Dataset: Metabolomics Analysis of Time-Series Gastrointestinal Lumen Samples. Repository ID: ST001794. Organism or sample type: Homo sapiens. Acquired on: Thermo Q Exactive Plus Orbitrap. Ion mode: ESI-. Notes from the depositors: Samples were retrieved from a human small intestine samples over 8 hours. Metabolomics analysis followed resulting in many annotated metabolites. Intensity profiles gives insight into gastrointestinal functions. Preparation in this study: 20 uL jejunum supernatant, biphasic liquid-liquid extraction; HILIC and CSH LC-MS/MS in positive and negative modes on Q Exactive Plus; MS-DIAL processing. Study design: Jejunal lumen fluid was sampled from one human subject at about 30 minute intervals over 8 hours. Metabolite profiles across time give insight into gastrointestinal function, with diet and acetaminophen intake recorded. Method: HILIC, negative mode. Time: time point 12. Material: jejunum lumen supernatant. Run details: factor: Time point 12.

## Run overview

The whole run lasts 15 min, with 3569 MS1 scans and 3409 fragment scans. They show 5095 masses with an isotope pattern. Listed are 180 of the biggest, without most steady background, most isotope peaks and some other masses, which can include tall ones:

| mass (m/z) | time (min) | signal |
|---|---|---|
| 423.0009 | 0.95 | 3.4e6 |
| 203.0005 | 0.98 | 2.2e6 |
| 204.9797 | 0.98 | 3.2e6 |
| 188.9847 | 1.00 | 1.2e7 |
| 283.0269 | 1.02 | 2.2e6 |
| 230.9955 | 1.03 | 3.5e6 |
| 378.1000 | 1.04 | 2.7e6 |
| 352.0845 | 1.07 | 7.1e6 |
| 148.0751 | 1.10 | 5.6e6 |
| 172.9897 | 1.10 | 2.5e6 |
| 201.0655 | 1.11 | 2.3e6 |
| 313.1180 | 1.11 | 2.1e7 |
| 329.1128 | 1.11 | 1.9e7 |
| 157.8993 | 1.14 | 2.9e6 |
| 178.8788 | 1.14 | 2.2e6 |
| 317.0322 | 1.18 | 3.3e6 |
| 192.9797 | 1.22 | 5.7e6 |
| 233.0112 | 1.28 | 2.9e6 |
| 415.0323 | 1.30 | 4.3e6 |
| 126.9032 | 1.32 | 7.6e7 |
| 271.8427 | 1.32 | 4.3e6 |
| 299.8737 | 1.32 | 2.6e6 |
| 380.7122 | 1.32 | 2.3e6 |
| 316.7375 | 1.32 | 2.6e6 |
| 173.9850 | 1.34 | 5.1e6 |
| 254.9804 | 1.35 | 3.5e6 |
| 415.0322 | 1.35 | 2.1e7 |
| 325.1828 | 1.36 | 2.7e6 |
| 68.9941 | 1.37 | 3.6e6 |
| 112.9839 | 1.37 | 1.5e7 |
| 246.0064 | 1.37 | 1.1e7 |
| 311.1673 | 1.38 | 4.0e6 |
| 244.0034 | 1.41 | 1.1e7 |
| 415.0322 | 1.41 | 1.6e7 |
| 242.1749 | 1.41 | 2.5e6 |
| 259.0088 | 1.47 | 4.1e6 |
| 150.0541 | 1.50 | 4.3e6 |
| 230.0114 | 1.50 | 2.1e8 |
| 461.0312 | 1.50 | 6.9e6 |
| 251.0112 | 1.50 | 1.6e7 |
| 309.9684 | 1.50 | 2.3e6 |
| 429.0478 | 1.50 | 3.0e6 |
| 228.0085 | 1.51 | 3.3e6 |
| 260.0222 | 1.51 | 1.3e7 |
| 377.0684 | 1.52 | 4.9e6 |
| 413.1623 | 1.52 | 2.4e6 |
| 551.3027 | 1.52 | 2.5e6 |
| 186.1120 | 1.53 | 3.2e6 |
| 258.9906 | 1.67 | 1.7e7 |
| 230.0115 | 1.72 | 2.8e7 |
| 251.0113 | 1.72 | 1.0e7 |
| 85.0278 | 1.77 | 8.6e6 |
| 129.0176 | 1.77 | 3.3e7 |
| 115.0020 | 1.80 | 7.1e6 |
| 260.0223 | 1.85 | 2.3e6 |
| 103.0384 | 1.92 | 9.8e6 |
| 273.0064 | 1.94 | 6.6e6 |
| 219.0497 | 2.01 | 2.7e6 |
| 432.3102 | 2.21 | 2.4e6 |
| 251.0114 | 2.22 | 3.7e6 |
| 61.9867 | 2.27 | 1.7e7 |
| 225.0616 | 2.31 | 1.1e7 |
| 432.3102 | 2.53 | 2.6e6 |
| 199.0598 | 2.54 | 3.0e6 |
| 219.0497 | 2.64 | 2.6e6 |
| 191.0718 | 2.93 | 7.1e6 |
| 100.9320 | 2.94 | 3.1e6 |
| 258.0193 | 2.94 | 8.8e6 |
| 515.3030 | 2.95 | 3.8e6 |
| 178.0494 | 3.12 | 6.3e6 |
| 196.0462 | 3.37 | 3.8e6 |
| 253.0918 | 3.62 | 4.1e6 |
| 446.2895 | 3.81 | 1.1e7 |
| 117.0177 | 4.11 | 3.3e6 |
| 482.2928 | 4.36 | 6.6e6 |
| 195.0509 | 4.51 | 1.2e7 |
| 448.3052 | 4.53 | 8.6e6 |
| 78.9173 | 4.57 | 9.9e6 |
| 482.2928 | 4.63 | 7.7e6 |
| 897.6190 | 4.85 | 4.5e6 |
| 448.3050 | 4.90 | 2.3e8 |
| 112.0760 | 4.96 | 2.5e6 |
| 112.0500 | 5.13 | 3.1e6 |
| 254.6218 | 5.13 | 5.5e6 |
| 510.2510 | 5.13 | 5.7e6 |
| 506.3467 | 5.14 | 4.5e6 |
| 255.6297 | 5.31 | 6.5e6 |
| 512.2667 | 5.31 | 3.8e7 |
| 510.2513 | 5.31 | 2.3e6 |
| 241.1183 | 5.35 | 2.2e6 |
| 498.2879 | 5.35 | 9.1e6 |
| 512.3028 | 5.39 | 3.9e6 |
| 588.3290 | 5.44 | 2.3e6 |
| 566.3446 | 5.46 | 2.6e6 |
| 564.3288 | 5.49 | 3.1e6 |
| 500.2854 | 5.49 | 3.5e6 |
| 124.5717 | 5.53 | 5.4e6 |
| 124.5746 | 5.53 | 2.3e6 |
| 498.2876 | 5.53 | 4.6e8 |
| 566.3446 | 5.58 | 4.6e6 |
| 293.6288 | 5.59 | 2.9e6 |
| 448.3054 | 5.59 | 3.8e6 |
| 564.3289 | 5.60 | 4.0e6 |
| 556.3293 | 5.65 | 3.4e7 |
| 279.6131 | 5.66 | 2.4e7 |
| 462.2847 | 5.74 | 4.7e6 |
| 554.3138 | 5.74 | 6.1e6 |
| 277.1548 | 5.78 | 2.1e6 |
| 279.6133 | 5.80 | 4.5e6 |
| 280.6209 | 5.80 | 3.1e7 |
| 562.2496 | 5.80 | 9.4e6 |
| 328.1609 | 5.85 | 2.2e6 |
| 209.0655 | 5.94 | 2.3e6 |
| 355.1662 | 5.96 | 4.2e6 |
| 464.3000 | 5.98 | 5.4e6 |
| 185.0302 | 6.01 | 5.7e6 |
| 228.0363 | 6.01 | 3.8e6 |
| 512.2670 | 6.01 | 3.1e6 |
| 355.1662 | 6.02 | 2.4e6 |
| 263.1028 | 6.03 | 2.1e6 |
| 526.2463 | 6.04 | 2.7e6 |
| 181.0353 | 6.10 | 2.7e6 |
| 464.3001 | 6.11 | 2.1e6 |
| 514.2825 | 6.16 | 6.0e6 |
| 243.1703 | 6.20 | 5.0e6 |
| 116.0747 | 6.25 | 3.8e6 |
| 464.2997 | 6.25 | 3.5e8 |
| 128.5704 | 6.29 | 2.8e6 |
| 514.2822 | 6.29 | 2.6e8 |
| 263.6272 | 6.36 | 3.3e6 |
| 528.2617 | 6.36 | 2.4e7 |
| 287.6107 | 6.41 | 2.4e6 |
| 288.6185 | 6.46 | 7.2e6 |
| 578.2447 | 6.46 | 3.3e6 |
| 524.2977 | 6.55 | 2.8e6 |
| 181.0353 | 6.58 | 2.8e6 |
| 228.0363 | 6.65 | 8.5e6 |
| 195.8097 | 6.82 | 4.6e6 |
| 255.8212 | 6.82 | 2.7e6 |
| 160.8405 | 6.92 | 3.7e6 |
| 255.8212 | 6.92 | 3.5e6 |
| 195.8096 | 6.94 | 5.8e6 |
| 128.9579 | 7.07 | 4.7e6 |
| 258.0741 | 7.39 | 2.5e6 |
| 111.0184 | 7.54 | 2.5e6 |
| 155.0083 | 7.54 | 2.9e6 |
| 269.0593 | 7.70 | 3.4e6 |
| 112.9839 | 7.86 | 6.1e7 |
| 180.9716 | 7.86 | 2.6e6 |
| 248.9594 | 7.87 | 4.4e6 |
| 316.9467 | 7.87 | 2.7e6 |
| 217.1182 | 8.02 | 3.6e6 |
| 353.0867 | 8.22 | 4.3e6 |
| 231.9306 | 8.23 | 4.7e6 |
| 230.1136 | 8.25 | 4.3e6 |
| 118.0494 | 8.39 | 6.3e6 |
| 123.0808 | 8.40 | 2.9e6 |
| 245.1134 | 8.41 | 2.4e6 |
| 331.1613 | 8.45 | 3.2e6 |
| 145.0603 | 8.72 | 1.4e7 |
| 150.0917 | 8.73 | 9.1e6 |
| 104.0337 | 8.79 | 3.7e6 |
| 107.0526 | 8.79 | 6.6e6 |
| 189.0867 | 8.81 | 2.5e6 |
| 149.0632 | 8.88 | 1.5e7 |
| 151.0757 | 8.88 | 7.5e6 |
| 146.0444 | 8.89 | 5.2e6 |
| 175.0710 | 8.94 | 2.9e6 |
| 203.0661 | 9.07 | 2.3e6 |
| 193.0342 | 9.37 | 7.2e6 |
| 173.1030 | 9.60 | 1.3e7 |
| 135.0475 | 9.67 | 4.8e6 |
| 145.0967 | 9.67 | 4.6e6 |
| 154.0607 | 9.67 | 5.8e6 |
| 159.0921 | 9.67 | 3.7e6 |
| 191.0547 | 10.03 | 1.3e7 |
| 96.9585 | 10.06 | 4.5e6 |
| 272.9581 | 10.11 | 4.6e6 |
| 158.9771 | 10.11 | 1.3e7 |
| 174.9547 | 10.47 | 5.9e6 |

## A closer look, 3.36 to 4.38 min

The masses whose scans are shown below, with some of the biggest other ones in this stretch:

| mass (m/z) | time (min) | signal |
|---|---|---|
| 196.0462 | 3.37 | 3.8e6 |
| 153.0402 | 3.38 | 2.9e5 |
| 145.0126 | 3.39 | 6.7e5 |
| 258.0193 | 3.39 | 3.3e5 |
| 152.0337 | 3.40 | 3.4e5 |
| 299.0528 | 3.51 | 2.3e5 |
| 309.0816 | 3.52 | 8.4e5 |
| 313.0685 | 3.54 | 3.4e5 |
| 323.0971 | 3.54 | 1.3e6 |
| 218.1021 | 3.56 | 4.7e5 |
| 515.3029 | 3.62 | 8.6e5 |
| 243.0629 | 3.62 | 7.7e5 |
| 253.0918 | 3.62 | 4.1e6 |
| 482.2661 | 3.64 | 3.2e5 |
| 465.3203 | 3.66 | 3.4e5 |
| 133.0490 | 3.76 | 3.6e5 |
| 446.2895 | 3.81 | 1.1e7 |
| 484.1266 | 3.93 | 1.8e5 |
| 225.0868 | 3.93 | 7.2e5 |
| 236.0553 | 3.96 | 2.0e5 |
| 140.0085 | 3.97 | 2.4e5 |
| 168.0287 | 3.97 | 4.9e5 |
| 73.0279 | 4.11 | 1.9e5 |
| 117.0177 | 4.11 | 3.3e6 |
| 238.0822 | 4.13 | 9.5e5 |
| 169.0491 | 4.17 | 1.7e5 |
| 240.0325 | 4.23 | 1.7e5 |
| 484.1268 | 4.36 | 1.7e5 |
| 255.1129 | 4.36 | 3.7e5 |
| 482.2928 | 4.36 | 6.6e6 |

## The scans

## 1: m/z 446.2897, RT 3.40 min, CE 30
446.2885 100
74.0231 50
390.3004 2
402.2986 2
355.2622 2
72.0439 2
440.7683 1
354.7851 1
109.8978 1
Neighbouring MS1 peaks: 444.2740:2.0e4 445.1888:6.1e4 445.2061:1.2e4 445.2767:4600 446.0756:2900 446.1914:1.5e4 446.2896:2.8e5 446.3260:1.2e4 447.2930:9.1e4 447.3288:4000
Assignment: Best ion formula, uncertain: C26H40NO5-.
Chance of each structure for C26H41NO5 [M-H]-: 7-oxo-glycolithocholate, CC(CCC(=O)NCC(=O)O)C1CCC2C3C(=O)CC4CC(O)CCC4(C)C3CCC12C, p=21% | CC(CCC(=O)NCC(=O)O)C1CCC2C3CCC4CC(=O)CCC4(C)C3CC(O)C12C (in silico), p=4% | none of these, p=75%

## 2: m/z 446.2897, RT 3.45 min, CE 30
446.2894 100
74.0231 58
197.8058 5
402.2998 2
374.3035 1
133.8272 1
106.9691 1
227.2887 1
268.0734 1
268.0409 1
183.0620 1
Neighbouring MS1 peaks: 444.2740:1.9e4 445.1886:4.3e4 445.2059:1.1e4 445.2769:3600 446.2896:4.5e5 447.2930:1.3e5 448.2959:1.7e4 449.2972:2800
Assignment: Best ion formula, uncertain: C26H40NO5-.
Chance of each structure for C26H41NO5 [M-H]-: 7-oxo-glycolithocholate, CC(CCC(=O)NCC(=O)O)C1CCC2C3C(=O)CC4CC(O)CCC4(C)C3CCC12C, p=21% | CC(CCC(=O)NCC(=O)O)C1CCC2C3CCC4CC(=O)CCC4(C)C3CC(O)C12C (in silico), p=4% | none of these, p=75%

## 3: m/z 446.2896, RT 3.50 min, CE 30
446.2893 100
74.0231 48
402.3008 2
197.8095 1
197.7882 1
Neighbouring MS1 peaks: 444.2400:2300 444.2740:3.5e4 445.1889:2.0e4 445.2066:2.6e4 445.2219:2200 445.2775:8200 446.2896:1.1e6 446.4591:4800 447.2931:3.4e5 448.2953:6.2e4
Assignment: Likely formula C26H41NO5 ([M-H]-, ion C26H40NO5-).
Chance of each structure for C26H41NO5 [M-H]-: 7-oxo-glycolithocholate, CC(CCC(=O)NCC(=O)O)C1CCC2C3C(=O)CC4CC(O)CCC4(C)C3CCC12C, p=20% | CC(CCC(=O)NCC(=O)O)C1CCC2C3CCC4CC(=O)CCC4(C)C3CC(O)C12C (in silico), p=5% | none of these, p=75%

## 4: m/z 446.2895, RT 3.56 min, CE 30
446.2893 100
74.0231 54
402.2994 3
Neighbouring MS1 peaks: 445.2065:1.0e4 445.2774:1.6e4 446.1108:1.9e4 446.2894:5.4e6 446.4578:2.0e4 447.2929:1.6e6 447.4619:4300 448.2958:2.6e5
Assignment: Best ion formula, uncertain: C26H40NO5-.
Chance of each structure for C26H41NO5 [M-H]-: 7-oxo-glycolithocholate, CC(CCC(=O)NCC(=O)O)C1CCC2C3C(=O)CC4CC(O)CCC4(C)C3CCC12C, p=21% | CC(CCC(=O)NCC(=O)O)C1CCC2C3CCC4CC(=O)CCC4(C)C3CC(O)C12C (in silico), p=4% | none of these, p=75%

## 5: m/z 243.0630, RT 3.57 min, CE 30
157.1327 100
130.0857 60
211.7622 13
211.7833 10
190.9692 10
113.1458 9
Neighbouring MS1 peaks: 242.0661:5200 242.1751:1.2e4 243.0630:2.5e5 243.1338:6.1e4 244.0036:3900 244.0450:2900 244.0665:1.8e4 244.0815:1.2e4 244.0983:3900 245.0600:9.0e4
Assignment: Best ion formula, uncertain: C8H16ClO6-. Another ion of the same compound would help confirm this.

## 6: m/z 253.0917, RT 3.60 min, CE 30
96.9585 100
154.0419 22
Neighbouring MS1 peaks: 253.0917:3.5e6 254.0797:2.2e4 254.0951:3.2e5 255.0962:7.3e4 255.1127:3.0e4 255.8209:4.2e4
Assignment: Best ion formula, uncertain: C9H17O8-. This scan alone may not settle the call.

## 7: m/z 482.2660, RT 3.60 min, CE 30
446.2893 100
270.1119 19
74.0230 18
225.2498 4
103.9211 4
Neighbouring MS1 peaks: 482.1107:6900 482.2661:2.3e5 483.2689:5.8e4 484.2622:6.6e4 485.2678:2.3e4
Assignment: The ion is C26H41ClNO5-. Another ion of the same compound would help confirm this.

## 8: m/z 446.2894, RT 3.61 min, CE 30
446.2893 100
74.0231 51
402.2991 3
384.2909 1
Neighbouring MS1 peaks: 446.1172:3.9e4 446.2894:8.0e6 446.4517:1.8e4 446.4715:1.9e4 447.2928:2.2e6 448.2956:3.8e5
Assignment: Likely formula C26H41NO5 ([M-H]-, ion C26H40NO5-). Likely class: Steroids and steroid derivatives.
Chance of each structure for C26H41NO5 [M-H]-: 7-oxo-glycolithocholate, CC(CCC(=O)NCC(=O)O)C1CCC2C3C(=O)CC4CC(O)CCC4(C)C3CCC12C, p=20% | CC(CCC(=O)NCC(=O)O)C1CCC2C3CCC4CC(=O)CCC4(C)C3CC(O)C12C (in silico), p=5% | none of these, p=75%

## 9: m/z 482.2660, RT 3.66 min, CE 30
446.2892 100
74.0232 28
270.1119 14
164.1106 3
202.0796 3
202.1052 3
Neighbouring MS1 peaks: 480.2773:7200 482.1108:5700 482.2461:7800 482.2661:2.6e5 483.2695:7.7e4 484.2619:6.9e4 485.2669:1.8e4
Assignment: The ion is C26H41ClNO5-. Another ion of the same compound would help confirm this.

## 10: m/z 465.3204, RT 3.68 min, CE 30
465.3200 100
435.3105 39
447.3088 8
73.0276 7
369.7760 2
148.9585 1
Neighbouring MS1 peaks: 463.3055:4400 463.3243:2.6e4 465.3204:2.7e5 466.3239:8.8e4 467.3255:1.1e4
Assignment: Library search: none. Candidate ion formulas, none certain: C28H41N4O2- 0.49.

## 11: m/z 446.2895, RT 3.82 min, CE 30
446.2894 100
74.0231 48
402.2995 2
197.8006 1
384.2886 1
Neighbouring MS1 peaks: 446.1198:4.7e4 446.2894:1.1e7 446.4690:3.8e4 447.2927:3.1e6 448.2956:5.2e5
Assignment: Likely formula C26H41NO5 ([M-H]-, ion C26H40NO5-).
Chance of each structure for C26H41NO5 [M-H]-: 7-oxo-glycolithocholate, CC(CCC(=O)NCC(=O)O)C1CCC2C3C(=O)CC4CC(O)CCC4(C)C3CCC12C, p=20% | CC(CCC(=O)NCC(=O)O)C1CCC2C3CCC4CC(=O)CCC4(C)C3CC(O)C12C (in silico), p=5% | none of these, p=75%

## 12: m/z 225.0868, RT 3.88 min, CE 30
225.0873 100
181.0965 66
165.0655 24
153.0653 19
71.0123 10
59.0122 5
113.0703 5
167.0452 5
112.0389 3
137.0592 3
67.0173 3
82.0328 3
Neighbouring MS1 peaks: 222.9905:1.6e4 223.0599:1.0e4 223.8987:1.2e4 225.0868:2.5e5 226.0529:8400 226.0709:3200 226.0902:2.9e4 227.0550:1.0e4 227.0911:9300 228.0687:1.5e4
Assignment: The ion is C10H13N2O4-.

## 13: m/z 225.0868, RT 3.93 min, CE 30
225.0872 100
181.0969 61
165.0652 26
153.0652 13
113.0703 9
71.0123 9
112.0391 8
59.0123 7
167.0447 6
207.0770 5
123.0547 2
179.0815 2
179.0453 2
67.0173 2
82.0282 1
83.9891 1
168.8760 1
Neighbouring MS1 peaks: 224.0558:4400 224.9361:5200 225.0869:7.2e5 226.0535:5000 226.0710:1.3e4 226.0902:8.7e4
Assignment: The ion is C10H13N2O4-.

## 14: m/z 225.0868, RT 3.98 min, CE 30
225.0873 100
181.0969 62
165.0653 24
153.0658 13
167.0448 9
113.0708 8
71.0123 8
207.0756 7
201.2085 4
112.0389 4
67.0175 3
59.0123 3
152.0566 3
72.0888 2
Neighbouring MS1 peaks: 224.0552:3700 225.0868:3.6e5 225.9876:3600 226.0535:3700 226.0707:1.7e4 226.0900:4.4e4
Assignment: The ion is C10H13N2O4-. Likely class: Carboxylic acids and derivatives.

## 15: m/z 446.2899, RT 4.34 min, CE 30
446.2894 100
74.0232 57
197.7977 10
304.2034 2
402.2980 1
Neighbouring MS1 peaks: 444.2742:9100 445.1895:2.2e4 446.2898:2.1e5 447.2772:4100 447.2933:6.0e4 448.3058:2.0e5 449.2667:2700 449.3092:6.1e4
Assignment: Likely formula C26H41NO5 ([M-H]-, ion C26H40NO5-). Likely class: Steroids and steroid derivatives.
Chance of each structure for C26H41NO5 [M-H]-: 7-oxo-glycolithocholate, CC(CCC(=O)NCC(=O)O)C1CCC2C3C(=O)CC4CC(O)CCC4(C)C3CCC12C, p=10% | none of these, p=90%

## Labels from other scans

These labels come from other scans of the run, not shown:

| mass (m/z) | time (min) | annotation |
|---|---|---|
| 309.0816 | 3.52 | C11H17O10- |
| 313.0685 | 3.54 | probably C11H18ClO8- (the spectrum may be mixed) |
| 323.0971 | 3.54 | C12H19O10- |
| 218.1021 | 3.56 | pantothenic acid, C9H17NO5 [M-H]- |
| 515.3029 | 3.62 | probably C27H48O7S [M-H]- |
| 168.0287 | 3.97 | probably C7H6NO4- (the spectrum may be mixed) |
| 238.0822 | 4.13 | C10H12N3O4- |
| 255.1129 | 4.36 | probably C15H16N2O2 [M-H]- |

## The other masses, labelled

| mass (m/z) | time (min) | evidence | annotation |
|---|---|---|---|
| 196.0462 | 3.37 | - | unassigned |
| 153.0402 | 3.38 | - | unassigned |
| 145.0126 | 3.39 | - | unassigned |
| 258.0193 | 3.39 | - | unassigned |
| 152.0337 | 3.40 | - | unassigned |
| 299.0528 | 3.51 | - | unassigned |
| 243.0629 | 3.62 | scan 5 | tentatively C8H16ClO6- |
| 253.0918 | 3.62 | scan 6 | tentatively C9H17O8- |
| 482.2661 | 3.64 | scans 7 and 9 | probably C26H41ClNO5- |
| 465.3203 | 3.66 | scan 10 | unassigned |
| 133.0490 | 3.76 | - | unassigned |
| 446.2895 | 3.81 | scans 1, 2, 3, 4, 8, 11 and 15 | probably C26H41NO5 [M-H]- |
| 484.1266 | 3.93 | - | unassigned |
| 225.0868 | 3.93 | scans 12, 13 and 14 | C10H13N2O4- |
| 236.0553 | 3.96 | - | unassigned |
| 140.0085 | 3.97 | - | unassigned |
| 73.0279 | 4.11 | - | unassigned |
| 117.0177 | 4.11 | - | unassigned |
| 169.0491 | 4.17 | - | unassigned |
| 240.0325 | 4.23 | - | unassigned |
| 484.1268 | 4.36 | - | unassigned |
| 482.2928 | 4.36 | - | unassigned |